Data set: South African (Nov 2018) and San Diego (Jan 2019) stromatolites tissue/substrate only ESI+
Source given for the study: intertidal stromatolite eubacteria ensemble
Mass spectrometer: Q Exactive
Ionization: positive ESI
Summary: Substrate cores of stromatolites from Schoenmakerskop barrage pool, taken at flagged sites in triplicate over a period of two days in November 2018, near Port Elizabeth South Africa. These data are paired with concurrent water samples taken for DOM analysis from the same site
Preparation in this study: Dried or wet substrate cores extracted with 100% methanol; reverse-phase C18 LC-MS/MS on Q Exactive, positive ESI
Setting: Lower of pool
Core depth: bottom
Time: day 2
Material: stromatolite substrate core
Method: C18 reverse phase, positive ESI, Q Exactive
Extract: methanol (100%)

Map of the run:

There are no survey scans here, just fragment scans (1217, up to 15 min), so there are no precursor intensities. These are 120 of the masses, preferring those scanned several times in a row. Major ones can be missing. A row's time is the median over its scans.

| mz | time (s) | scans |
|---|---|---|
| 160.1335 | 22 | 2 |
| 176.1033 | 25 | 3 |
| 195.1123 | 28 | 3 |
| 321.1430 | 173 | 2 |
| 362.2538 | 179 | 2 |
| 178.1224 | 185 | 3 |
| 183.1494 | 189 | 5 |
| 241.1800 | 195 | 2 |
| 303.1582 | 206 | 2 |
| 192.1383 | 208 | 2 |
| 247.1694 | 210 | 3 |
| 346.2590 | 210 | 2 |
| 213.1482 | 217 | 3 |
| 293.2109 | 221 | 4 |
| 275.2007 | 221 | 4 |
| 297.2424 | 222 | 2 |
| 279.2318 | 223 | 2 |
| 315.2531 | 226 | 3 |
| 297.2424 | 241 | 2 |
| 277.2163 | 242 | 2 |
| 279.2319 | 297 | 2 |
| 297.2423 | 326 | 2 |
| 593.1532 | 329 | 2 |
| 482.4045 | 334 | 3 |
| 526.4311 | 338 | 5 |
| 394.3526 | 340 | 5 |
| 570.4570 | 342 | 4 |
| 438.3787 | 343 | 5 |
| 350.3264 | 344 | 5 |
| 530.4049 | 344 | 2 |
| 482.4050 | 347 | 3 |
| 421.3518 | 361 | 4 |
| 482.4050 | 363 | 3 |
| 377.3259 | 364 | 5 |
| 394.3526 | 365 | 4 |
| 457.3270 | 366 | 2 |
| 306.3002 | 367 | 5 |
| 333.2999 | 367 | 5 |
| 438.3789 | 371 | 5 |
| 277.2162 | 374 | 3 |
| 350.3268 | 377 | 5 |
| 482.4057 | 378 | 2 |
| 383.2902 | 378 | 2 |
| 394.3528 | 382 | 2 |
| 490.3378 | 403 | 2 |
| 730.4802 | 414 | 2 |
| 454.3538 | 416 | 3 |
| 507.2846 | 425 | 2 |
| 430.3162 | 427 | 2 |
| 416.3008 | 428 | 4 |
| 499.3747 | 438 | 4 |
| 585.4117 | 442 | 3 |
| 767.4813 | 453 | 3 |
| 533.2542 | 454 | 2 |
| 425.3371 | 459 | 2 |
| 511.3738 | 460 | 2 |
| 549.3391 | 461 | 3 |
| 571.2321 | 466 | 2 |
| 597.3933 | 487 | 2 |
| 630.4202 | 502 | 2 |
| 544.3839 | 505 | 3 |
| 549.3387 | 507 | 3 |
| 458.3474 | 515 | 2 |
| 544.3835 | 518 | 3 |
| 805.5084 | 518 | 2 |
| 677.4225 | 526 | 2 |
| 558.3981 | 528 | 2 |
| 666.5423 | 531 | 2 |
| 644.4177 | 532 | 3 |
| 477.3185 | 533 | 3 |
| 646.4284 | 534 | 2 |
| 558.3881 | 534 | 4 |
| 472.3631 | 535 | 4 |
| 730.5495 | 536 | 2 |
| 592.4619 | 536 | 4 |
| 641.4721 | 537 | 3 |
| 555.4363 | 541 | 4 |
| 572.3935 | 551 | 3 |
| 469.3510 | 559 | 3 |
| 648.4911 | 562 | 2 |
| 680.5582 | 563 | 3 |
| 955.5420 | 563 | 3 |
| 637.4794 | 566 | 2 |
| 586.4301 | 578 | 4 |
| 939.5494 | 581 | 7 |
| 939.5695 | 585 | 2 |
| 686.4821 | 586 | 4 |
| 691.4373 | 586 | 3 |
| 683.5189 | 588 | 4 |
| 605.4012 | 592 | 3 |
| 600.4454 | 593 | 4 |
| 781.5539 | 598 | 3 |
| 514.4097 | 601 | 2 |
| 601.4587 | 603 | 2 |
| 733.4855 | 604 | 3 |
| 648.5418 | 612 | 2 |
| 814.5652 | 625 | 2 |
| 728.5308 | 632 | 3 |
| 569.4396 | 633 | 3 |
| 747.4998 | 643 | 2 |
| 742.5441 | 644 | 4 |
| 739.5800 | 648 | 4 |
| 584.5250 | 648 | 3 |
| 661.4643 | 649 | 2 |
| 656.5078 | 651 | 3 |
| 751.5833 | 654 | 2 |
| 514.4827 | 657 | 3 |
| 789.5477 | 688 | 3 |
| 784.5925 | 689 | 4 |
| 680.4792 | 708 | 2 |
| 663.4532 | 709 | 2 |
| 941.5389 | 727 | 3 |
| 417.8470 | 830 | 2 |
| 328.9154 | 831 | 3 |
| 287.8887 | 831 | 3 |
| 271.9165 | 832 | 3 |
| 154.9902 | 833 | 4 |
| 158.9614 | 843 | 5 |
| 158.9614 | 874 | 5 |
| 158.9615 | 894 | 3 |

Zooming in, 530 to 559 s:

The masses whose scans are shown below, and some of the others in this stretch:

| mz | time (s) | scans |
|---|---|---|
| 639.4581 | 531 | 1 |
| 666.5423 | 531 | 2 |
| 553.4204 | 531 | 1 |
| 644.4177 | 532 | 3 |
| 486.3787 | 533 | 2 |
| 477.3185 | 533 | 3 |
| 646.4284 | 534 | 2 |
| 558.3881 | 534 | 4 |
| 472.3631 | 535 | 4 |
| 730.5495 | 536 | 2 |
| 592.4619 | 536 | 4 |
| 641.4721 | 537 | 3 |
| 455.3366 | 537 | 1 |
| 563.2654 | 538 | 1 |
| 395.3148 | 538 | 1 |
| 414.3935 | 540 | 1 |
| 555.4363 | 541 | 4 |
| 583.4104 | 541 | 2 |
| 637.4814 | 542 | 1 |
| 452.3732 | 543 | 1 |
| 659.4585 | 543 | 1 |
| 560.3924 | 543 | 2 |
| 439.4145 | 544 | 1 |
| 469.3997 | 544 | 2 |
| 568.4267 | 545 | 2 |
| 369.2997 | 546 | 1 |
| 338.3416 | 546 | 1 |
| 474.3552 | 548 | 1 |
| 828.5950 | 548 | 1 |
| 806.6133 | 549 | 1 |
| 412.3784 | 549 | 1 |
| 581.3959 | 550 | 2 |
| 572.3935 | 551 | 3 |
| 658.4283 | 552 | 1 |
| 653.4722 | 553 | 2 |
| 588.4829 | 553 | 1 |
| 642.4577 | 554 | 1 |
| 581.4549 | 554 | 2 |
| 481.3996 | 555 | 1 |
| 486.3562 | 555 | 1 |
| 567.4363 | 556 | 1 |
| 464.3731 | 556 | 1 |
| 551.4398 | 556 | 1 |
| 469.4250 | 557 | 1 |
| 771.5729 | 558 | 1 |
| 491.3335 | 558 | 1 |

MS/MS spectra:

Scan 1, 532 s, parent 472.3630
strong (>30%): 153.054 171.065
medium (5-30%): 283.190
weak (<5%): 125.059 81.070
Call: Ion C26H50NO6+, likely [M+NH4]+ of C26H46O6; structure open.
Assigned peaks: 153.054 = C8H9O3+ | 171.065 = C8H11O4+ | 283.190 = C16H27O4+ (loss of C10H23NO2)

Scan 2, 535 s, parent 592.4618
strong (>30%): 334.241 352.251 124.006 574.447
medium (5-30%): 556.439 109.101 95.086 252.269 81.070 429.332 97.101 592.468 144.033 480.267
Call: Ion C32H66NO6S+, likely [M+H]+ of C32H65NO6S; structure open. Likely class: Fatty Acyls.
Assigned peaks: 81.070 = C6H9+ | 95.086 = C7H11+ | 97.101 = C7H13+ | 109.101 = C8H13+ | 124.006 = C2H6NO3S+ | 252.269 = C17H34N+ | 334.241 = C17H36NO3S+ | 352.251 = C17H38NO4S+ | 556.439 = C32H62NO4S+ (loss of 2 H2O) | 574.447 = C32H64NO5S+ (loss of H2O)
Possible structures for C32H65NO6S [M+H]+ (probability): CC(C)CCCCCCCCCCCC(O)C(CS(=O)(=O)O)NC(=O)C(O)CCCCCCCCCCC(C)C: 0.19 | CCCCCCCCCCCCCCC(O)C(CS(=O)(=O)O)NC(=O)C(O)CCCCCCCCCCCCC: 0.03 | something else: 0.78

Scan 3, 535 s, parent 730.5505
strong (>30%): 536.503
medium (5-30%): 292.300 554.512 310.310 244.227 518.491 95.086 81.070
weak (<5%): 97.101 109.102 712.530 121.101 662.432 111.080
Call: Ion C40H76NO10+, likely [M+H]+ of C40H75NO10; structure open. Likely class: Sphingolipids.
Assigned peaks: 81.070 = C6H9+ | 95.086 = C7H11+ | 97.101 = C7H13+ | 109.102 = C8H13+ | 244.227 = C14H30NO2+ | 292.300 = C20H38N+ | 310.310 = C20H40NO+ | 518.491 = C34H64NO2+ | 536.503 = C34H66NO3+ (loss of C6H10O7) | 554.512 = C34H68NO4+ (loss of C6H8O6)
Possible structures for C40H75NO10 [M+H]+ (probability): CCCCCCC=CCCCCCCCCCC(O)C(COC1OC(C(=O)O)C(O)C(O)C1O)NC(=O)C(O)CCCCCCCCCCCC: 0.45 | something else: 0.55

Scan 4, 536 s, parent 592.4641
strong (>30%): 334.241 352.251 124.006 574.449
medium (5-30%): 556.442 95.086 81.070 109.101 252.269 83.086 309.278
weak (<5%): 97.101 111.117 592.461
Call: Ion C32H66NO6S+, likely [M+H]+ of C32H65NO6S; structure open. Likely class: Fatty Acyls.
Assigned peaks: 81.070 = C6H9+ | 83.086 = C6H11+ | 95.086 = C7H11+ | 97.101 = C7H13+ | 109.101 = C8H13+ | 111.117 = C8H15+ | 124.006 = C2H6NO3S+ | 252.269 = C17H34N+ | 309.278 = C20H37O2+ | 334.241 = C17H36NO3S+ | 352.251 = C17H38NO4S+ | 556.442 = C32H62NO4S+ (loss of 2 H2O) | 574.449 = C32H64NO5S+ (loss of H2O) | 592.461 = C32H66NO6S+ (precursor)
Possible structures for C32H65NO6S [M+H]+ (probability): CC(C)CCCCCCCCCCCC(O)C(CS(=O)(=O)O)NC(=O)C(O)CCCCCCCCCCC(C)C: 0.19 | CCCCCCCCCCCCCCC(O)C(CS(=O)(=O)O)NC(=O)C(O)CCCCCCCCCCCCC: 0.03 | something else: 0.78

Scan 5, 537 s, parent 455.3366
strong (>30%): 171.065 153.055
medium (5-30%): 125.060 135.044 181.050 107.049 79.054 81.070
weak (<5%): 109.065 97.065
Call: Comes out with scan 1, and together they fit one molecule, C26H46O6, as [M+NH4]+ there and [M+H]+ here. So this ion is probably C26H47O6+.
Assigned peaks: 79.054 = C6H7+ | 81.070 = C6H9+ | 107.049 = C7H7O+ | 109.065 = C7H9O+ | 125.060 = C7H9O2+ | 135.044 = C8H7O2+ | 153.055 = C8H9O3+ | 171.065 = C8H11O4+ | 181.050 = C9H9O4+

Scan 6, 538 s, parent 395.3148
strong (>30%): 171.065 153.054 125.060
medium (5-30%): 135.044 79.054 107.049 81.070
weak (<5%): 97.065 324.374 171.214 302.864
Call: Ion C24H43O4+, likely [M+H]+ of C24H42O4; structure open.
Assigned peaks: 79.054 = C6H7+ | 81.070 = C6H9+ | 107.049 = C7H7O+ | 125.060 = C7H9O2+ | 135.044 = C8H7O2+ | 153.054 = C8H9O3+ | 171.065 = C8H11O4+

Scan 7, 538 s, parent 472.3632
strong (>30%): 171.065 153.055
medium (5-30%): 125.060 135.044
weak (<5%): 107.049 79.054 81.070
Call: Ion C26H50NO6+, likely [M+NH4]+ of C26H46O6; structure open.
Assigned peaks: 125.060 = C7H9O2+ | 135.044 = C8H7O2+ | 153.055 = C8H9O3+ | 171.065 = C8H11O4+

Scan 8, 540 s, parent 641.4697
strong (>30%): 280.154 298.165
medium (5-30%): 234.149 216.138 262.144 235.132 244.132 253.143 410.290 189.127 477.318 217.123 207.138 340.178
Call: Tentative composition C35H65N2O8+.
Assigned peaks: 189.127 = C13H17O+ | 207.138 = C13H19O2+ | 216.138 = C14H18NO+ | 217.123 = C14H17O2+ | 234.149 = C14H20NO2+ | 235.132 = C14H19O3+ | 244.132 = C15H18NO2+ | 253.143 = C14H21O4+ | 262.144 = C15H20NO3+ | 280.154 = C15H22NO4+ | 298.165 = C15H24NO5+ | 410.290 = C23H40NO5+ | 477.318 = C23H45N2O8+ (loss of C12H20)

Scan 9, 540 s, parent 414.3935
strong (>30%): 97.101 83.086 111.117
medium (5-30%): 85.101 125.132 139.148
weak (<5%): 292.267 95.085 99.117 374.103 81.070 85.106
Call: Ion formula C25H52NO3+; adduct and structure open.
Assigned peaks: 83.086 = C6H11+ | 85.101 = C6H13+ | 95.085 = C7H11+ | 97.101 = C7H13+ | 99.117 = C7H15+ | 111.117 = C8H15+ | 125.132 = C9H17+ | 139.148 = C10H19+

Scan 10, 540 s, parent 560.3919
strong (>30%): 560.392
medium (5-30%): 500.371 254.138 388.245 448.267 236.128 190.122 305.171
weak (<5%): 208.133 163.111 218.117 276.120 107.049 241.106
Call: Tentative composition C31H55NNaO6+.
Assigned peaks: 107.049 = C7H7O+ | 163.111 = C11H15O+ | 190.122 = C12H16NO+ | 208.133 = C12H18NO2+ | 218.117 = C13H16NO2+ | 236.128 = C13H18NO3+ | 241.106 = C12H17O5+ | 254.138 = C13H20NO4+ | 276.120 = C13H19NNaO4+ | 305.171 = C16H26NaO4+ | 388.245 = C21H35NNaO4+ (loss of C10H20O2) | 448.267 = C23H39NNaO6+ (loss of C8H16) | 500.371 = C29H51NNaO4+ (loss of C2H4O2) | 560.392 = C31H55NNaO6+ (precursor)

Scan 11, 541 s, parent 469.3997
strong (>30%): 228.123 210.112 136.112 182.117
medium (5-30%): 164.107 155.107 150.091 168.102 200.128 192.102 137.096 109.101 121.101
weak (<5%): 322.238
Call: Tentative composition C27H53N2O4+. This ion alone may not settle the call.
Assigned peaks: 109.101 = C8H13+ | 121.101 = C9H13+ | 136.112 = C9H14N+ | 137.096 = C9H13O+ | 150.091 = C9H12NO+ | 155.107 = C9H15O2+ | 164.107 = C10H14NO+ | 168.102 = C9H14NO2+ | 182.117 = C10H16NO2+ | 192.102 = C11H14NO2+ | 200.128 = C10H18NO3+ | 210.112 = C11H16NO3+ | 228.123 = C11H18NO4+

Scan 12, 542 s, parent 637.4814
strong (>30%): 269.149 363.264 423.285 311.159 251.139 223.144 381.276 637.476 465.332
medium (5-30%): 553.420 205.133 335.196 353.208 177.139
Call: Tentative formulas, best first: C36H65N2O7+ 0.13.

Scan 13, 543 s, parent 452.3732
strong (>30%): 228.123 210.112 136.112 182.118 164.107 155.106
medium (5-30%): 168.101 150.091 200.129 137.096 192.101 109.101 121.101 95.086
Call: Tentative composition C27H50NO4+. Likely class: Fatty Acyls.
Assigned peaks: 95.086 = C7H11+ | 109.101 = C8H13+ | 121.101 = C9H13+ | 136.112 = C9H14N+ | 137.096 = C9H13O+ | 150.091 = C9H12NO+ | 155.106 = C9H15O2+ | 164.107 = C10H14NO+ | 168.101 = C9H14NO2+ | 182.118 = C10H16NO2+ | 192.101 = C11H14NO2+ | 200.129 = C10H18NO3+ | 210.112 = C11H16NO3+ | 228.123 = C11H18NO4+

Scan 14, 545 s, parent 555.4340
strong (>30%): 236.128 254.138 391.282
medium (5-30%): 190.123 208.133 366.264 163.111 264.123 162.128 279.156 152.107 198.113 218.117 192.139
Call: Tentative composition C31H59N2O6+. This ion alone may not settle the call.
Assigned peaks: 152.107 = C9H14NO+ | 162.128 = C11H16N+ | 163.111 = C11H15O+ | 190.123 = C12H16NO+ | 192.139 = C12H18NO+ | 198.113 = C10H16NO3+ | 208.133 = C12H18NO2+ | 218.117 = C13H16NO2+ | 236.128 = C13H18NO3+ | 254.138 = C13H20NO4+ | 264.123 = C14H18NO4+ | 279.156 = C11H23N2O6+ | 366.264 = C21H36NO4+ (loss of C10H23NO2) | 391.282 = C19H39N2O6+ (loss of C12H20)

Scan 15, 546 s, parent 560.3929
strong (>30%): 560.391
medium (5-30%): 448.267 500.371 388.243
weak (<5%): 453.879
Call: Tentative composition C31H55NNaO6+.
Assigned peaks: 448.267 = C23H39NNaO6+ (loss of C8H16) | 500.371 = C29H51NNaO4+ (loss of C2H4O2) | 560.391 = C31H55NNaO6+ (precursor)

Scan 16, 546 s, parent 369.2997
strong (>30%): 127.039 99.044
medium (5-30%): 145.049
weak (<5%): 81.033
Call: Ion C22H41O4+, likely [M+H]+ of C22H40O4; structure open. Likely class: Fatty Acyls.
Assigned peaks: 99.044 = C5H7O2+ | 127.039 = C6H7O3+ | 145.049 = C6H9O4+

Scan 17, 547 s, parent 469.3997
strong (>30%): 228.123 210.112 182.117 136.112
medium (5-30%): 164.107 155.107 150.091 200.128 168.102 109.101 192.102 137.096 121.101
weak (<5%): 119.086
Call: Tentative composition C27H53N2O4+. This ion alone may not settle the call.
Assigned peaks: 109.101 = C8H13+ | 121.101 = C9H13+ | 136.112 = C9H14N+ | 137.096 = C9H13O+ | 150.091 = C9H12NO+ | 155.107 = C9H15O2+ | 164.107 = C10H14NO+ | 168.102 = C9H14NO2+ | 182.117 = C10H16NO2+ | 192.102 = C11H14NO2+ | 200.128 = C10H18NO3+ | 210.112 = C11H16NO3+ | 228.123 = C11H18NO4+

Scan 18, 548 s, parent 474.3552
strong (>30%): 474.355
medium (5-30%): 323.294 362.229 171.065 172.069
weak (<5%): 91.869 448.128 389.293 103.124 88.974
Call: Tentative composition C27H49NNaO4+. This ion alone may not settle the call.
Assigned peaks: 171.065 = C8H11O4+ | 323.294 = C21H39O2+ (loss of C6H10NNaO2) | 362.229 = C19H33NNaO4+ (loss of C8H16) | 474.355 = C27H49NNaO4+ (precursor)

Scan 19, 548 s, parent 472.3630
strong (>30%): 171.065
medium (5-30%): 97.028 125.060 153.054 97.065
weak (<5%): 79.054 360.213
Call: Ion C26H50NO6+, likely [M+NH4]+ of C26H46O6; structure open.
Assigned peaks: 97.028 = C5H5O2+ | 97.065 = C6H9O+ | 125.060 = C7H9O2+ | 153.054 = C8H9O3+ | 171.065 = C8H11O4+

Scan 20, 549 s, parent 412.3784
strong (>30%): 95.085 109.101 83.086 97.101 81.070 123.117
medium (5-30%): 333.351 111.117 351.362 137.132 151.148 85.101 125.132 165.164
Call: Ion formula C25H50NO3+; adduct and structure open. Likely class: Fatty Acyls.
Assigned peaks: 81.070 = C6H9+ | 83.086 = C6H11+ | 85.101 = C6H13+ | 95.085 = C7H11+ | 97.101 = C7H13+ | 109.101 = C8H13+ | 111.117 = C8H15+ | 123.117 = C9H15+ | 125.132 = C9H17+ | 137.132 = C10H17+ | 151.148 = C11H19+ | 165.164 = C12H21+ | 333.351 = C24H45+ (loss of CH5NO3) | 351.362 = C24H47O+ (loss of CH3NO2)

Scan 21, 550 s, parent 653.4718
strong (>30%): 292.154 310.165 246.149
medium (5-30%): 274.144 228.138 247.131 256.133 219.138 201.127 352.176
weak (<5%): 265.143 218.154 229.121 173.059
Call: Tentative composition C36H65N2O8+.
Assigned peaks: 173.059 = C11H9O2+ | 201.127 = C14H17O+ | 218.154 = C14H20NO+ | 219.138 = C14H19O2+ | 228.138 = C15H18NO+ | 246.149 = C15H20NO2+ | 256.133 = C16H18NO2+ | 265.143 = C15H21O4+ | 274.144 = C16H20NO3+ | 292.154 = C16H22NO4+ | 310.165 = C16H24NO5+ | 352.176 = C18H26NO6+

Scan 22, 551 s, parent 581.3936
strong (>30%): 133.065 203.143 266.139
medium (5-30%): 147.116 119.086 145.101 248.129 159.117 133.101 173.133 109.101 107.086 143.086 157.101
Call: Low-mass fragments fit 173.133 C13H17+, 159.117 C12H15+, 157.101 C12H13+, 147.116 C11H15+, 145.101 C11H13+, 143.086 C11H11+, 133.101 C10H13+, 119.086 C9H11+, 109.101 C8H13+, 107.086 C8H11+. Tentative formulas, best first: C35H53N2O5+ 0.09.

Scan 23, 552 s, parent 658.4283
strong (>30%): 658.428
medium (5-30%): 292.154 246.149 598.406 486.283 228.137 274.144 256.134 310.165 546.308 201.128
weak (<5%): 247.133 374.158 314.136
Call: Tentative composition C36H61NNaO8+. This ion alone may not settle the call.
Assigned peaks: 201.128 = C14H17O+ | 228.137 = C15H18NO+ | 246.149 = C15H20NO2+ | 247.133 = C15H19O3+ | 256.134 = C16H18NO2+ | 274.144 = C16H20NO3+ | 292.154 = C16H22NO4+ | 310.165 = C16H24NO5+ | 314.136 = C16H21NNaO4+ | 374.158 = C18H25NNaO6+ | 486.283 = C26H41NNaO6+ (loss of C10H20O2) | 598.406 = C34H57NNaO6+ (loss of C2H4O2) | 658.428 = C36H61NNaO8+ (precursor)

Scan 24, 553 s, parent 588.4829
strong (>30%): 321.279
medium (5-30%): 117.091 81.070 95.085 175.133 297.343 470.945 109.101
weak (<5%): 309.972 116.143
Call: Tentative composition C33H66NO7+.
Assigned peaks: 81.070 = C6H9+ | 95.085 = C7H11+ | 109.101 = C8H13+ | 117.091 = C6H13O2+ | 175.133 = C9H19O3+ | 321.279 = C21H37O2+

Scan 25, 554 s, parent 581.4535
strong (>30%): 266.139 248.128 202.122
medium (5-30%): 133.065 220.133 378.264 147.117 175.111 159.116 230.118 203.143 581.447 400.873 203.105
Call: Low-mass fragments fit 159.116 C12H15+, 147.117 C11H15+. Tentative formulas, best first: C33H61N2O6+ 0.35.

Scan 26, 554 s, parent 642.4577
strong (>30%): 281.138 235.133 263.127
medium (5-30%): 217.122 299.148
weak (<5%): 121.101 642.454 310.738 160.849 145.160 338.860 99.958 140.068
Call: Tentative formulas, best first: C35H64NO9+ 0.78. Assuming C35H64NO9+: fragment formulas: 299.148 C15H23O6+, 281.138 C15H21O5+, 263.127 C15H19O4+, 235.133 C14H19O3+, 217.122 C14H17O2+, 121.101 C9H13+.

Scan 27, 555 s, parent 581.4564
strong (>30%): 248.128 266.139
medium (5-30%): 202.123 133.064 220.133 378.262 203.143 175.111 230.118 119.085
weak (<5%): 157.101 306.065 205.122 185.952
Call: Tentative formulas, best first: C30H65N2O6S+ 0.66. The first would be C30H61NO6S as [M+NH4]+. Assuming C30H65N2O6S+: fragment formulas: 220.133 C13H18NO2+, 205.122 C13H17O2+, 203.143 C14H19O+, 202.123 C13H16NO+, 175.111 C12H15O+, 157.101 C12H13+, 133.064 C9H9O+, 119.085 C9H11+.

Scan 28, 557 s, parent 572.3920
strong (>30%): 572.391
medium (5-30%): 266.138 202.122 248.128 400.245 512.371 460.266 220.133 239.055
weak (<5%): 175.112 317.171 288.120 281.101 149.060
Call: Precursor loses C2H4O2 to 512.371. Tentative formulas, best first: C27H59NO9P+ 0.14.

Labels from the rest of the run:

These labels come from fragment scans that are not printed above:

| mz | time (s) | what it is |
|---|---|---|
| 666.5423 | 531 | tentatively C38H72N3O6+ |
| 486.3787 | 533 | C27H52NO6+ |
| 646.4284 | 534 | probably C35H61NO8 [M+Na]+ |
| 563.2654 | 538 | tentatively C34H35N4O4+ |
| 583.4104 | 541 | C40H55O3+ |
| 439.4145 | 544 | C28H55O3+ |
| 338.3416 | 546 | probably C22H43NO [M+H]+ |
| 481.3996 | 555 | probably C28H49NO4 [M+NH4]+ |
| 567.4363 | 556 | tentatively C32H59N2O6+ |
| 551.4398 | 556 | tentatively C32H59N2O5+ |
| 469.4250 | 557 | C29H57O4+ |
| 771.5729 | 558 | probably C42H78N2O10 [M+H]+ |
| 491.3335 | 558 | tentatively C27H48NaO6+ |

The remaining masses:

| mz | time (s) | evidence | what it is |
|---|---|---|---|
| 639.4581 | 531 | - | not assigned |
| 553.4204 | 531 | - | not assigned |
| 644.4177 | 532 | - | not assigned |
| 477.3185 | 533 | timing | probably [M+Na]+ of the molecule that gives 472.3631 (C26H46O6) |
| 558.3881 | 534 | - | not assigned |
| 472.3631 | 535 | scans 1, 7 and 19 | probably C26H46O6 [M+NH4]+ |
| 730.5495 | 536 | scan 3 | probably C40H75NO10 [M+H]+ |
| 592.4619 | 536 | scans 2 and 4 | probably C32H65NO6S [M+H]+ |
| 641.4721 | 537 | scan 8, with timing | probably [M+NH4]+ of the molecule that gives 646.4284 (C35H61NO8) |
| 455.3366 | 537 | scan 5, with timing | probably [M+H]+ of the molecule that gives 472.3631 (C26H46O6) |
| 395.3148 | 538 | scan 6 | probably C24H42O4 [M+H]+ |
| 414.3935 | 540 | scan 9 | C25H52NO3+ |
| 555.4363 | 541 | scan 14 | tentatively C31H59N2O6+ |
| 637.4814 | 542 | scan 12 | not assigned |
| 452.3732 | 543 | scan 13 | tentatively C27H50NO4+ |
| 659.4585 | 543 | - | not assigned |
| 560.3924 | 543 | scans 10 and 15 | tentatively C31H55NNaO6+ |
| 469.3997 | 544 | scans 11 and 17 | tentatively C27H53N2O4+ |
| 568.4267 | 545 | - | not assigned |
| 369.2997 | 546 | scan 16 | probably C22H40O4 [M+H]+ |
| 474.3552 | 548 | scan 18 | tentatively C27H49NNaO4+ |
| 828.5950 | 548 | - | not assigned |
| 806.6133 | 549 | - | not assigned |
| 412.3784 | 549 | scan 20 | C25H50NO3+ |
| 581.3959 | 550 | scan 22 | not assigned |
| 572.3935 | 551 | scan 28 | not assigned |
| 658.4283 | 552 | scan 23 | tentatively C36H61NNaO8+ |
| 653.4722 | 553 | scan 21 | tentatively C36H65N2O8+ |
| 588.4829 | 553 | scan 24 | tentatively C33H66NO7+ |
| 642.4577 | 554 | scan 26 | not assigned |
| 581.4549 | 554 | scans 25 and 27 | not assigned |
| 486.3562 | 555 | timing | probably [M+Na]+ of the molecule that gives 481.3996 (C28H49NO4) |
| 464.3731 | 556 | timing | probably [M+H]+ of the molecule that gives 481.3996 (C28H49NO4) |

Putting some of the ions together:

- At 534 s, 2 masses probably come from one molecule, C35H61NO8: 646.4284 [M+Na]+ and 641.4721 [M+NH4]+.
- At 535 s, 3 masses probably come from one molecule, C26H46O6: 472.3631 [M+NH4]+, 455.3366 [M+H]+ and 477.3185 [M+Na]+.
- At 555 s, 3 masses probably come from one molecule, C28H49NO4: 481.3996 [M+NH4]+, 464.3731 [M+H]+ and 486.3562 [M+Na]+.